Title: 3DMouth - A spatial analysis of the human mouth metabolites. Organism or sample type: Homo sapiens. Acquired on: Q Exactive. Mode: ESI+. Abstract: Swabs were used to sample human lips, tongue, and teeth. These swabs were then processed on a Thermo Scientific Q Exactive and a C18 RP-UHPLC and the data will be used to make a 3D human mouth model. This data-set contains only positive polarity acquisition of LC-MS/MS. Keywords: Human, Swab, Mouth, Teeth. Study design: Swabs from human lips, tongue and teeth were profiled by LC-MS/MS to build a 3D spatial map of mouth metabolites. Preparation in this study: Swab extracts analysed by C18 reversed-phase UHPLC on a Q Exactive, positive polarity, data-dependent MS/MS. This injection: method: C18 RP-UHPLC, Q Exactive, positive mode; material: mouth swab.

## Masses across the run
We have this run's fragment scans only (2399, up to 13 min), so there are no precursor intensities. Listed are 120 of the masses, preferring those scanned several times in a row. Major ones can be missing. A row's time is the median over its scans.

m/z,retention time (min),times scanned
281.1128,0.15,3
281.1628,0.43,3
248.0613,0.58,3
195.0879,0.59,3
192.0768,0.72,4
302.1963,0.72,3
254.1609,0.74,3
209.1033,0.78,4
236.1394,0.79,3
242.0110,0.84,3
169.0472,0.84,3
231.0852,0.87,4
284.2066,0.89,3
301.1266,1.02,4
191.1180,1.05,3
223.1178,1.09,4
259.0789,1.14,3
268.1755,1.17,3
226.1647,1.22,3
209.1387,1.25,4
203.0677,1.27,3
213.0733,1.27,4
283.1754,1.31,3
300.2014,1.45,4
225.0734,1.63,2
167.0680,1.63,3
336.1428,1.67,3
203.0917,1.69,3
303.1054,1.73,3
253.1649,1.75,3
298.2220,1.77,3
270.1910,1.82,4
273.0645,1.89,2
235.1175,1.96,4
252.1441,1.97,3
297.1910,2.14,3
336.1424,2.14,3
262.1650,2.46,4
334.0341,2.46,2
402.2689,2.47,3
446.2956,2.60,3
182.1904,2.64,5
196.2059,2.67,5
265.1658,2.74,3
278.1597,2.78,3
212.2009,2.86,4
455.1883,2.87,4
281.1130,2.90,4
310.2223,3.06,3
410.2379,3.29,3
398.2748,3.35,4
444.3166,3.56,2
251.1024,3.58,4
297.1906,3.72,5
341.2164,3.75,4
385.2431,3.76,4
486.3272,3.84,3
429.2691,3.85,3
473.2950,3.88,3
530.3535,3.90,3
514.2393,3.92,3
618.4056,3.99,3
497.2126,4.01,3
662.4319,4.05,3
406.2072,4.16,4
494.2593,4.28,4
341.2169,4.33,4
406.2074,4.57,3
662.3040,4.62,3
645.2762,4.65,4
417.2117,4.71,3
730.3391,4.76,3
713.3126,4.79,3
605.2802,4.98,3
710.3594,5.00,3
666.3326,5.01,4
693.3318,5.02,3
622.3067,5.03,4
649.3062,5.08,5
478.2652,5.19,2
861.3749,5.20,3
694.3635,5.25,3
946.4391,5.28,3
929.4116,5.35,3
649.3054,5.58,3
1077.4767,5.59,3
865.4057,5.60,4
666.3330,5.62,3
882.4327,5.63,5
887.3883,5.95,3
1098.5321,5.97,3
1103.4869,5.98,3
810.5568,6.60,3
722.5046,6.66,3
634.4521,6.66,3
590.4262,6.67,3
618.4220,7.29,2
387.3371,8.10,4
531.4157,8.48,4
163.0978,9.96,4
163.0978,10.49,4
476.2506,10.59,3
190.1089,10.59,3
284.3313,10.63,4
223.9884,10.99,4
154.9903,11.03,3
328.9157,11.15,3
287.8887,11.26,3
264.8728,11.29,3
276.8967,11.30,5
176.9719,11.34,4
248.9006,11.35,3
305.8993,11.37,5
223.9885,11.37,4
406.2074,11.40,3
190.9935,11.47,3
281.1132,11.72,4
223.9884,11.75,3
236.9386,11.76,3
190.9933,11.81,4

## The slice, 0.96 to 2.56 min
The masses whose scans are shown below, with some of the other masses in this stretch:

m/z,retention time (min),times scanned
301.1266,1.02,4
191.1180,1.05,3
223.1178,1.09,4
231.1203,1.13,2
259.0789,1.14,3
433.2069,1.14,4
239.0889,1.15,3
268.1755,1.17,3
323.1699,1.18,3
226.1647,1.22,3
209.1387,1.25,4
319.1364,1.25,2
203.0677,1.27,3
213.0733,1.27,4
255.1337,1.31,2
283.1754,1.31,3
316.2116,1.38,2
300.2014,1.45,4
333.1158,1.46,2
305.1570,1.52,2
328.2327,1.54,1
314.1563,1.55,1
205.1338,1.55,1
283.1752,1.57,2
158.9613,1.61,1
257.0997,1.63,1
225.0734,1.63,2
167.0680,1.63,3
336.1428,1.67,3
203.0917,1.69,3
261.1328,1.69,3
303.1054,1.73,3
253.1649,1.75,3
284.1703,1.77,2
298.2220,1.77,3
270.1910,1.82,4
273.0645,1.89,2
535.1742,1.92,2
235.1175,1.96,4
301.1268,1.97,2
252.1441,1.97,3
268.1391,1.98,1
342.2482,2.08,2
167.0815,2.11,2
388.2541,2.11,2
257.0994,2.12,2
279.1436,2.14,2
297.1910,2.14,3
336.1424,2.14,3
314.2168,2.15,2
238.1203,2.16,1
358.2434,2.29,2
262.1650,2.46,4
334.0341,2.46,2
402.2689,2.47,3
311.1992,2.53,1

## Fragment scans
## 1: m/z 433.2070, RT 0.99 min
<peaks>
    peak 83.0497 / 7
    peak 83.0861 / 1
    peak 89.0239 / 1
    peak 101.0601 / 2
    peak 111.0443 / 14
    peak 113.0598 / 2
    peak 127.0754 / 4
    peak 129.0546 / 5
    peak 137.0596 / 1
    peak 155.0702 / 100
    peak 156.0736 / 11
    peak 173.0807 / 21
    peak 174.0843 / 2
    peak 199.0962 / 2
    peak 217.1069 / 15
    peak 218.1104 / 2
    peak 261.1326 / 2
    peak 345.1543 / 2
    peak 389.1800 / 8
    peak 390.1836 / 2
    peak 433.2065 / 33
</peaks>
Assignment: Tentatively 1,4,7,14,17,20-hexaoxacyclohexacosane-8,13,21,26-tetrone, O=C1CCCCC(=O)OCCOCCOC(=O)CCCCC(=O)OCCOCCO1 (C20H32O10, [M+H]+). Estimated probability 0.67.
Fragment ions:
83.0497: C5H7O+
111.0443: C6H7O2+
127.0754: C7H11O2+
129.0546: C6H9O3+
217.1069: C10H17O5+
389.1800: C18H29O9+ (loss of C2H4O)
433.2065: C20H33O10+ (precursor)
Chance of each structure for C20H32O10 [M+H]+:
67% 1,4,7,14,17,20-hexaoxacyclohexacosane-8,13,21,26-tetrone, O=C1CCCCC(=O)OCCOCCOC(=O)CCCCC(=O)OCCOCCO1
33% none of these

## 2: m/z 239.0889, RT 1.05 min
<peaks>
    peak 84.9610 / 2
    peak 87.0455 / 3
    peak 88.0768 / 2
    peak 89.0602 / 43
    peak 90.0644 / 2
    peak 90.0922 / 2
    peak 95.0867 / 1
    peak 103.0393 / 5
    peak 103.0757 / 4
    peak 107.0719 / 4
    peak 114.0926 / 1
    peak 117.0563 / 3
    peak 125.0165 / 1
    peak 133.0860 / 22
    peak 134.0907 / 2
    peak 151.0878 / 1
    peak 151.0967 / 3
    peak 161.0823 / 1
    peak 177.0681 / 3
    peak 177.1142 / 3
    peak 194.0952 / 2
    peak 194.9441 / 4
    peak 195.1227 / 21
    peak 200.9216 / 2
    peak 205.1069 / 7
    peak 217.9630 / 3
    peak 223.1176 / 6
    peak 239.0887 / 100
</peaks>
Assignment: Tentatively Lactone G (AA-DEG), O=C1CCCCC(=O)OCCOCCO1 (C10H16O5, [M+Na]+). This ion alone may not settle the call. Estimated probability 0.58.
Fragment ions:
89.0602: C4H9O2+
103.0393: C4H7O3+
103.0757: C5H11O2+
151.0967: C6H15O4+ (loss of C4HNaO)
239.0887: C10H16NaO5+ (precursor)

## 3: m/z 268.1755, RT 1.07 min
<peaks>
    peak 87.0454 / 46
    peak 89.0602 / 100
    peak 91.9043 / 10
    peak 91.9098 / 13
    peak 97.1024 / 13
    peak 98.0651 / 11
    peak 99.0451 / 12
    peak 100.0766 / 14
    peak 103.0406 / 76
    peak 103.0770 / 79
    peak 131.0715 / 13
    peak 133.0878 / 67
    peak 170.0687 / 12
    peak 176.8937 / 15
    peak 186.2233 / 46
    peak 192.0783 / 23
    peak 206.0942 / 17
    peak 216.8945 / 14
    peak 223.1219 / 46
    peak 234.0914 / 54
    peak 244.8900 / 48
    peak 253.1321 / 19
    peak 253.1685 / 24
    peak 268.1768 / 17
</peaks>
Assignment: Composition C11H26NO6+; not identified further. A better scan would help confirm this. Some main peaks are unassigned, so the spectrum may be mixed.

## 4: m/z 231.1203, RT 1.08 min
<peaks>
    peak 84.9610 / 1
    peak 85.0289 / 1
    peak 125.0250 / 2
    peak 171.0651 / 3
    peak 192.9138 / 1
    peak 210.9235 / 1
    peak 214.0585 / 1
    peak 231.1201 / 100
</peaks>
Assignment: Tentative composition C9H20NaO5+. A better scan would help confirm this.

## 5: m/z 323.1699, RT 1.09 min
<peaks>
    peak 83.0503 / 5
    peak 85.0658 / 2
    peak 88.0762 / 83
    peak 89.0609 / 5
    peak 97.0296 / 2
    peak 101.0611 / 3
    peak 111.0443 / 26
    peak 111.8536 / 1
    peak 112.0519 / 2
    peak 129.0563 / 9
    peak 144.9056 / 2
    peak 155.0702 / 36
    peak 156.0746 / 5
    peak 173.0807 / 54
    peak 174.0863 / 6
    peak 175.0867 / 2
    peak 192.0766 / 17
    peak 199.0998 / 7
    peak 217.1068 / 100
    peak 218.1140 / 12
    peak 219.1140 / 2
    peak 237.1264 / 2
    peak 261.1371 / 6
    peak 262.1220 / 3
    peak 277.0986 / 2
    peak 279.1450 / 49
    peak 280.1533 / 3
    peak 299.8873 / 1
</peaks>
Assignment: Tentative composition C14H27O8+. Estimated probability 0.89.
Fragment ions:
83.0503: C5H7O+
89.0609: C4H9O2+
111.0443: C6H7O2+
217.1068: C10H17O5+
279.1450: C12H23O7+ (loss of C2H4O)

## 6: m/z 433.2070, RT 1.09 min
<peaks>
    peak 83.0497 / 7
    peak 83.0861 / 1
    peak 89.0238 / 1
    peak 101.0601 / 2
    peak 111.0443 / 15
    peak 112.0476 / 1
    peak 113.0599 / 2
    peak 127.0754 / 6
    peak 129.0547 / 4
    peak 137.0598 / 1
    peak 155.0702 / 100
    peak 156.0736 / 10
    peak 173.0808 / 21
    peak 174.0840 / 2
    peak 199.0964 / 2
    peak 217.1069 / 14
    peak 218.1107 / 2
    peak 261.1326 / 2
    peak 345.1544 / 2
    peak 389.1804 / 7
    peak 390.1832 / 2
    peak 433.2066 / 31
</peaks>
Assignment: Tentatively 1,4,7,14,17,20-hexaoxacyclohexacosane-8,13,21,26-tetrone, O=C1CCCCC(=O)OCCOCCOC(=O)CCCCC(=O)OCCOCCO1 (C20H32O10, [M+H]+). Estimated probability 0.67. Class: Carboxylic acids and derivatives.
Fragment ions:
83.0497: C5H7O+
111.0443: C6H7O2+
127.0754: C7H11O2+
129.0547: C6H9O3+
217.1069: C10H17O5+
389.1804: C18H29O9+ (loss of C2H4O)
433.2066: C20H33O10+ (precursor)
Chance of each structure for C20H32O10 [M+H]+:
67% 1,4,7,14,17,20-hexaoxacyclohexacosane-8,13,21,26-tetrone, O=C1CCCCC(=O)OCCOCCOC(=O)CCCCC(=O)OCCOCCO1
33% none of these

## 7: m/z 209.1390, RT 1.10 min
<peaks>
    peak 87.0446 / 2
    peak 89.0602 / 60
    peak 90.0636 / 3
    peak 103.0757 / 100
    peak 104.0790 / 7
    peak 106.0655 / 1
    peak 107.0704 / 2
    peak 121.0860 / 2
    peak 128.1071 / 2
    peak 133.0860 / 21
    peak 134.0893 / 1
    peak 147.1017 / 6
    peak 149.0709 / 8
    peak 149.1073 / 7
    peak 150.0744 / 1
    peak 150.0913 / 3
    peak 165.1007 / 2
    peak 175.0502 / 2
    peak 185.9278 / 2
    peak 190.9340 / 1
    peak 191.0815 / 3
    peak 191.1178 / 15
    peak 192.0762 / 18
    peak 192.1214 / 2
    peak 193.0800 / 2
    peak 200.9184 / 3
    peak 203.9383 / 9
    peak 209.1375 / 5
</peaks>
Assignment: Likely COCCOCCOCCOCCO (C9H20O5, [M+H]+). Estimated probability 0.74. Class: Organooxygen compounds.
Fragment ions:
89.0602: C4H9O2+
103.0757: C5H11O2+ (*CCOCCOC)
147.1017: C7H15O3+ (*CCOCCOCCOC)
209.1375: C9H21O5+ (precursor)
Chance of each structure for C9H20O5 [M+H]+:
74% COCCOCCOCCOCCO
26% none of these

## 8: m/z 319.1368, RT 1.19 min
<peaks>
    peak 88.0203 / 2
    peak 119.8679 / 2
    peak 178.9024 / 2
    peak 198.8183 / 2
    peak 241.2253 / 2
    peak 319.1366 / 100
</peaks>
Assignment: Tentative composition C12H24NaO8+. A better scan would help confirm this.

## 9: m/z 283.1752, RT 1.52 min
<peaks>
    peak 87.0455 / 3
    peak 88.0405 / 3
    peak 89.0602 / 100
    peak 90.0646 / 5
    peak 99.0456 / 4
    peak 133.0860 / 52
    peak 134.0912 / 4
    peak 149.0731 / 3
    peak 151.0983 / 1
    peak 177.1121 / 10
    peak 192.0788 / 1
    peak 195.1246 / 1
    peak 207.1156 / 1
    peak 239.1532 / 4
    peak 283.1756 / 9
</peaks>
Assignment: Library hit: Hexaethylene glycol; C12H26O7; [M+H]+; OCCOCCOCCOCCOCCOCCO.
Fragment ions:
89.0602: C4H9O2+ (*CCOCCO)
177.1121: C8H17O4+ (*CCOCCOCCOCCO)
283.1756: C12H27O7+ (precursor)

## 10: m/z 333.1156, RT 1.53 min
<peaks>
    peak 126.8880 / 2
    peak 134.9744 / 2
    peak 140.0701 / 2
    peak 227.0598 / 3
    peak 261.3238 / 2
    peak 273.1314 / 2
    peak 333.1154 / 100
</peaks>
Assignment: Tentative composition C12H22NaO9+. A better scan would help confirm this.

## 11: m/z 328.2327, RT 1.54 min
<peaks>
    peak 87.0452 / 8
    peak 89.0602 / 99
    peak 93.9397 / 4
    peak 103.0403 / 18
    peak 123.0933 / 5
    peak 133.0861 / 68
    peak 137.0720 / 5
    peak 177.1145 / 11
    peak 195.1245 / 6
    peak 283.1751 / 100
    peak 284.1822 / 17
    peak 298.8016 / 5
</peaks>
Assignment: Tentatively CCOCCOCCOCCOCCOCCOCCO (C14H30O7, [M+NH4]+). Estimated probability 0.61. Class: Organooxygen compounds.
Fragment ions:
87.0452: C4H7O2+
89.0602: C4H9O2+
177.1145: C11H15NO+•
283.1751: C12H27O7+ (loss of C2H7N)
Chance of each structure for C14H30O7 [M+NH4]+:
61% CCOCCOCCOCCOCCOCCOCCO
39% none of these

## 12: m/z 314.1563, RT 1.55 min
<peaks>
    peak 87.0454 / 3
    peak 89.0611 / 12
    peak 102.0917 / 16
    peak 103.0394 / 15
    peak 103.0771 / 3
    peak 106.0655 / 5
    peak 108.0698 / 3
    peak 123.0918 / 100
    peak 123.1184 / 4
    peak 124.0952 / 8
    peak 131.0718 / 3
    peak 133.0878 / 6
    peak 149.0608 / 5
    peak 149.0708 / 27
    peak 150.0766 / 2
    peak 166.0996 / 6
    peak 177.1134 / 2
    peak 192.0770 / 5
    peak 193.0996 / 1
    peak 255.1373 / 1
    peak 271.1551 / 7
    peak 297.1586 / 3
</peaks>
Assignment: Fragments with one fitting formula: 106.0655 C7H8N+, 103.0394 C4H7O3+, 102.0917 C5H12NO+. Formula candidates: C10H24N3O8+ 0.13.

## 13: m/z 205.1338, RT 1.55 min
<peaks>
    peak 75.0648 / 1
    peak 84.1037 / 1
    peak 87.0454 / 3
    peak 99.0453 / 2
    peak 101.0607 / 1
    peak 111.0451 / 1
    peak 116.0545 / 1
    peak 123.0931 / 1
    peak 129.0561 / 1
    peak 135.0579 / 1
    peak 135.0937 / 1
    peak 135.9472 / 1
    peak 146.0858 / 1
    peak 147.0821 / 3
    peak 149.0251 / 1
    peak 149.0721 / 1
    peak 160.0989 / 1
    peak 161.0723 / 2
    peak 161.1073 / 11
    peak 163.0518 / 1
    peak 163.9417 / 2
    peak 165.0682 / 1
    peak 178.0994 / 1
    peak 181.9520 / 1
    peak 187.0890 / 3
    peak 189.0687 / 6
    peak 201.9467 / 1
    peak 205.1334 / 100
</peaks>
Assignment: C12H17N2O+; most likely C12H16N2O as [M+H]+. No structure assigned.

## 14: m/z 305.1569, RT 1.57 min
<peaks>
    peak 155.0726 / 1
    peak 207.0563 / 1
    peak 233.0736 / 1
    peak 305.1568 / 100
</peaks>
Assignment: Appears at about the same time as scan 9, and together they fit one molecule, C12H26O7, as [M+H]+ there and [M+Na]+ here. So this ion is probably C12H26NaO7+.

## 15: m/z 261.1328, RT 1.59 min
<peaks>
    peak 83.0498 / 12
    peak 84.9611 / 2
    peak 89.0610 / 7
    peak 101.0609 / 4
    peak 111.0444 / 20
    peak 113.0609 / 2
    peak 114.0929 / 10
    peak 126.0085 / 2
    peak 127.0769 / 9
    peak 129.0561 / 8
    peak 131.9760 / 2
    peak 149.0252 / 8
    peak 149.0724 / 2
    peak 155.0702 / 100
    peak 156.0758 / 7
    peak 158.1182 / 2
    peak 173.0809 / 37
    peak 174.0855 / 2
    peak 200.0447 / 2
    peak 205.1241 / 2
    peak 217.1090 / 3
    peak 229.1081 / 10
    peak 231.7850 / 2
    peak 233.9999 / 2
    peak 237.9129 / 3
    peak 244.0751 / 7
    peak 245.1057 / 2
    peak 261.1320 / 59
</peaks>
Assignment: Probably not a sample metabolite as such: magnesium adduct ion, MgC12H19N3O2+. Estimated probability 0.65.

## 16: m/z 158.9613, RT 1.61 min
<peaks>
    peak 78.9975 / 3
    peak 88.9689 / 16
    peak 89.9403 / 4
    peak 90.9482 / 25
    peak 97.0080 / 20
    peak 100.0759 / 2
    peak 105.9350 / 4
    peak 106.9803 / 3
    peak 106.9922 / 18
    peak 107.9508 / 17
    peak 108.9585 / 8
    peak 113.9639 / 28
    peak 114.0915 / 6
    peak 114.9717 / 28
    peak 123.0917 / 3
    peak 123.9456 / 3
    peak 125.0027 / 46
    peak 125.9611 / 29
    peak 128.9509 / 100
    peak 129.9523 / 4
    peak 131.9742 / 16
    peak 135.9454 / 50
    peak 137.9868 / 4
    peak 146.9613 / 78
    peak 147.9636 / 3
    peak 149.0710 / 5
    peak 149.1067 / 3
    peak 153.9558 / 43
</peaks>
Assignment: Reads as salt cluster ion. Estimated probability 0.80.

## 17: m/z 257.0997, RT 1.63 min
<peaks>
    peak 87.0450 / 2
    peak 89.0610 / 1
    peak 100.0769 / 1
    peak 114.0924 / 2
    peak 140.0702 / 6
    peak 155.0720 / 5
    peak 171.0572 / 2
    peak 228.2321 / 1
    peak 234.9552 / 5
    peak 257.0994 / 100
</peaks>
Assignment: Composition C10H18NaO6+; not identified further. This ion alone may not settle the call.

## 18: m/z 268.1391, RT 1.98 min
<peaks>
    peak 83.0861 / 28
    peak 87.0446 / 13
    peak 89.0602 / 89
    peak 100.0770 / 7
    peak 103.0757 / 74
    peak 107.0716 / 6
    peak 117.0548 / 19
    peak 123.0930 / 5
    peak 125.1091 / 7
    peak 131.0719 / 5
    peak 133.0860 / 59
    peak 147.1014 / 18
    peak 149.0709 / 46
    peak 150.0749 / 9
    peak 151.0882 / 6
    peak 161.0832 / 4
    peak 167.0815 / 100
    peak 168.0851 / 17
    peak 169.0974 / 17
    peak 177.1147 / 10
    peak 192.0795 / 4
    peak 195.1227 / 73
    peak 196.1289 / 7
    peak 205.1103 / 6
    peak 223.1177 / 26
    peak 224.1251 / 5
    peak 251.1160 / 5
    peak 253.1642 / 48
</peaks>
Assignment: C10H22NO7+; most likely C10H18O7 as [M+NH4]+. No structure assigned. Estimated probability 0.98.
Fragment ions:
83.0861: C6H11+
87.0446: C4H7O2+
89.0602: C4H9O2+
103.0757: C5H11O2+
117.0548: C5H9O3+
147.1014: C7H15O3+
195.1227: C8H19O5+ (loss of C2H3NO2)
223.1177: C9H19O6+ (loss of CH3NO)

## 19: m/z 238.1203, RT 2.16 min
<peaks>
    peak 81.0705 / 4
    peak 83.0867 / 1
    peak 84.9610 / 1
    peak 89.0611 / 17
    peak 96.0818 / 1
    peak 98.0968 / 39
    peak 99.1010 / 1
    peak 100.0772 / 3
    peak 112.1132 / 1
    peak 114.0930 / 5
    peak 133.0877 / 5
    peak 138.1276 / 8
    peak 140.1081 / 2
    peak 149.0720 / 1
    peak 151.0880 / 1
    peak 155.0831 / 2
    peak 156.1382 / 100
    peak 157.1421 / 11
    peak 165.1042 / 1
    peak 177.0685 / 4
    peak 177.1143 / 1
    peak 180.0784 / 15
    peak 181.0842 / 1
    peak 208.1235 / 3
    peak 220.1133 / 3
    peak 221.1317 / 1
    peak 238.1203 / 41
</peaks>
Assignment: Formula candidates: C9H21NO4P+ 0.82. Assuming C9H21NO4P+: fragments: 180.0784 C6H15NO3P+, 156.1382 C9H18NO+, 138.1276 C9H16N+, 98.0968 C6H12N+, 81.0705 C6H9+.

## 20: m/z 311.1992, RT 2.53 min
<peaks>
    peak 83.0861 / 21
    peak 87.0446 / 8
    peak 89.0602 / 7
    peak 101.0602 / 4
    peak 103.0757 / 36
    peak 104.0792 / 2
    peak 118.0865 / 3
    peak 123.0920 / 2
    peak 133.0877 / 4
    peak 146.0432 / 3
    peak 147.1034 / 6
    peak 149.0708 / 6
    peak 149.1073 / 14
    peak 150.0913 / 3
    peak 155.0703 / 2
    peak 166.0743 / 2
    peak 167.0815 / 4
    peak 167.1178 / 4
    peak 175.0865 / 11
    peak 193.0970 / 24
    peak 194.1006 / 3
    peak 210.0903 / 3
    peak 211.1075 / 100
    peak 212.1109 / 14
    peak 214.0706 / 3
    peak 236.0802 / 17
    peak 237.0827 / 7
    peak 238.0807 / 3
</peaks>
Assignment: Fragments with one fitting formula: 149.1073 C9H13N2+, 103.0757 C5H11O2+, 89.0602 C4H9O2+, 87.0446 C4H7O2+, 83.0861 C6H11+.

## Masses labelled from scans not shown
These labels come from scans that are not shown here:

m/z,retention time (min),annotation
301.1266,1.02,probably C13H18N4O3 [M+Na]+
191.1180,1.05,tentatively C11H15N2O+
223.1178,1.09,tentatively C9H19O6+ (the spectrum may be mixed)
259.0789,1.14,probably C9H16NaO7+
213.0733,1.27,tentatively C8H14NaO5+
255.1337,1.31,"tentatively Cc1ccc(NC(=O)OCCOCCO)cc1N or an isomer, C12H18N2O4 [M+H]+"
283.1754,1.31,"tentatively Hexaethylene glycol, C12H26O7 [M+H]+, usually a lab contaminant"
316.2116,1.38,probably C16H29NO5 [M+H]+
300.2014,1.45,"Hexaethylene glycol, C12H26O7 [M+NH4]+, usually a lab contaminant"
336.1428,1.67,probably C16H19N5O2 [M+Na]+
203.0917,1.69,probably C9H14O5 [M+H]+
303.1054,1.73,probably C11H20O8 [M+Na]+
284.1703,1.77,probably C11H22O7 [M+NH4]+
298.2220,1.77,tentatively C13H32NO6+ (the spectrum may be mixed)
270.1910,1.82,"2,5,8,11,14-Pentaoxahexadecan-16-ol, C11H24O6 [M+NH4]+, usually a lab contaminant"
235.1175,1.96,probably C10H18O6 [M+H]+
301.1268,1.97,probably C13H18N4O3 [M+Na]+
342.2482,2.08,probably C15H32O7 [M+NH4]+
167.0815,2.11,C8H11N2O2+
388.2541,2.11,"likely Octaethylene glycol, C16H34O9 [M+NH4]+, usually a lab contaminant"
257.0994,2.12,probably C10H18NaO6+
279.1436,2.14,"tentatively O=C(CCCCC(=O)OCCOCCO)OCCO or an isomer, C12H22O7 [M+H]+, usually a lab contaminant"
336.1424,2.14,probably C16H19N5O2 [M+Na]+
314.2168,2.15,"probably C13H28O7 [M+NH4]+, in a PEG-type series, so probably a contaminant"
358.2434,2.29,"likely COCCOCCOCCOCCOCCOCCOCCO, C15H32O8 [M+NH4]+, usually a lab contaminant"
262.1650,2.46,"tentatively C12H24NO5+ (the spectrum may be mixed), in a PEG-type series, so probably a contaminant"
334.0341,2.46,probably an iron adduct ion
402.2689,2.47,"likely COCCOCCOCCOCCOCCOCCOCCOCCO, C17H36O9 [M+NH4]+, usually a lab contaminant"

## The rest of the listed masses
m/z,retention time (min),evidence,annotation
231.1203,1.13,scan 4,tentatively C9H20NaO5+
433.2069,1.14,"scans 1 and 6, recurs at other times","tentatively 1,4,7,14,17,20-hexaoxacyclohexacosane-8,13,21,26-tetrone, C20H32O10 [M+H]+, usually a lab contaminant (perhaps background, or a peak's tail)"
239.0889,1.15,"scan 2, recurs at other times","tentatively Lactone G (AA-DEG), C10H16O5 [M+Na]+, usually a lab contaminant (perhaps background, or a peak's tail)"
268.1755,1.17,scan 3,probably C11H26NO6+ (the spectrum may be mixed)
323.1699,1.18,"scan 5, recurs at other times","tentatively C14H27O8+ (perhaps background, or a peak's tail)"
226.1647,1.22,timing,"probably [M+NH4]+ of the molecule that gives 209.1387 (likely COCCOCCOCCOCCO), usually a lab contaminant"
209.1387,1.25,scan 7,"likely COCCOCCOCCOCCO, C9H20O5 [M+H]+, usually a lab contaminant"
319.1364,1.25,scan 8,tentatively C12H24NaO8+
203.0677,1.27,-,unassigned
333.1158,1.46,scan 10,tentatively C12H22NaO9+
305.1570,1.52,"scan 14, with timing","probably [M+Na]+ of the molecule that gives 283.1752 (putatively Hexaethylene glycol), usually a lab contaminant"
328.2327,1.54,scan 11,"tentatively CCOCCOCCOCCOCCOCCOCCO, C14H30O7 [M+NH4]+, usually a lab contaminant"
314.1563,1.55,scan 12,unassigned
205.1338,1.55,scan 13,probably C12H16N2O [M+H]+
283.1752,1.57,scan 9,"putatively Hexaethylene glycol, C12H26O7 [M+H]+, usually a lab contaminant"
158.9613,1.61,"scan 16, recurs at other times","probably a salt cluster ion (perhaps background, or a peak's tail)"
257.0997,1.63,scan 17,probably C10H18NaO6+
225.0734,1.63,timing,probably [M+Na]+ of the molecule that gives 203.0917 (C9H14O5)
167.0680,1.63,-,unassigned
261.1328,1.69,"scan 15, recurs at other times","probably a magnesium adduct ion (perhaps background, or a peak's tail)"
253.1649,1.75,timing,"probably [M+H]+ of the molecule that gives 270.1910 (2,5,8,11,14-Pentaoxahexadecan-16-ol), usually a lab contaminant"
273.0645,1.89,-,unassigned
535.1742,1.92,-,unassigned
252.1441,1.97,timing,probably [M+NH4]+ of the molecule that gives 235.1175 (C10H18O6)
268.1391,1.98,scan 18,probably C10H18O7 [M+NH4]+
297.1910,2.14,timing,"probably [M+H]+ of the molecule that gives 314.2168 (C13H28O7), in a PEG-type series, so probably a contaminant"
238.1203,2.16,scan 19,unassigned
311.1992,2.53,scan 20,unassigned

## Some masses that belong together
- At 1.25 min, 2 masses probably come from one molecule, likely COCCOCCOCCOCCO (C9H20O5), usually a lab contaminant: 209.1387 [M+H]+ and 226.1647 [M+NH4]+.
- At 1.57 min, 2 masses probably come from one molecule, putatively Hexaethylene glycol (C12H26O7), usually a lab contaminant: 283.1752 [M+H]+ and 305.1570 [M+Na]+.
- At 1.69 min, 2 masses probably come from one molecule, C9H14O5: 203.0917 [M+H]+ and 225.0734 [M+Na]+.
- At 1.82 min, 2 masses probably come from one molecule, 2,5,8,11,14-Pentaoxahexadecan-16-ol (C11H24O6), usually a lab contaminant: 270.1910 [M+NH4]+ and 253.1649 [M+H]+.
- At 1.96 min, 2 masses probably come from one molecule, C10H18O6: 235.1175 [M+H]+ and 252.1441 [M+NH4]+.
- At 2.15 min, 2 masses probably come from one molecule, C13H28O7, in a PEG-type series, so probably a contaminant: 314.2168 [M+NH4]+ and 297.1910 [M+H]+.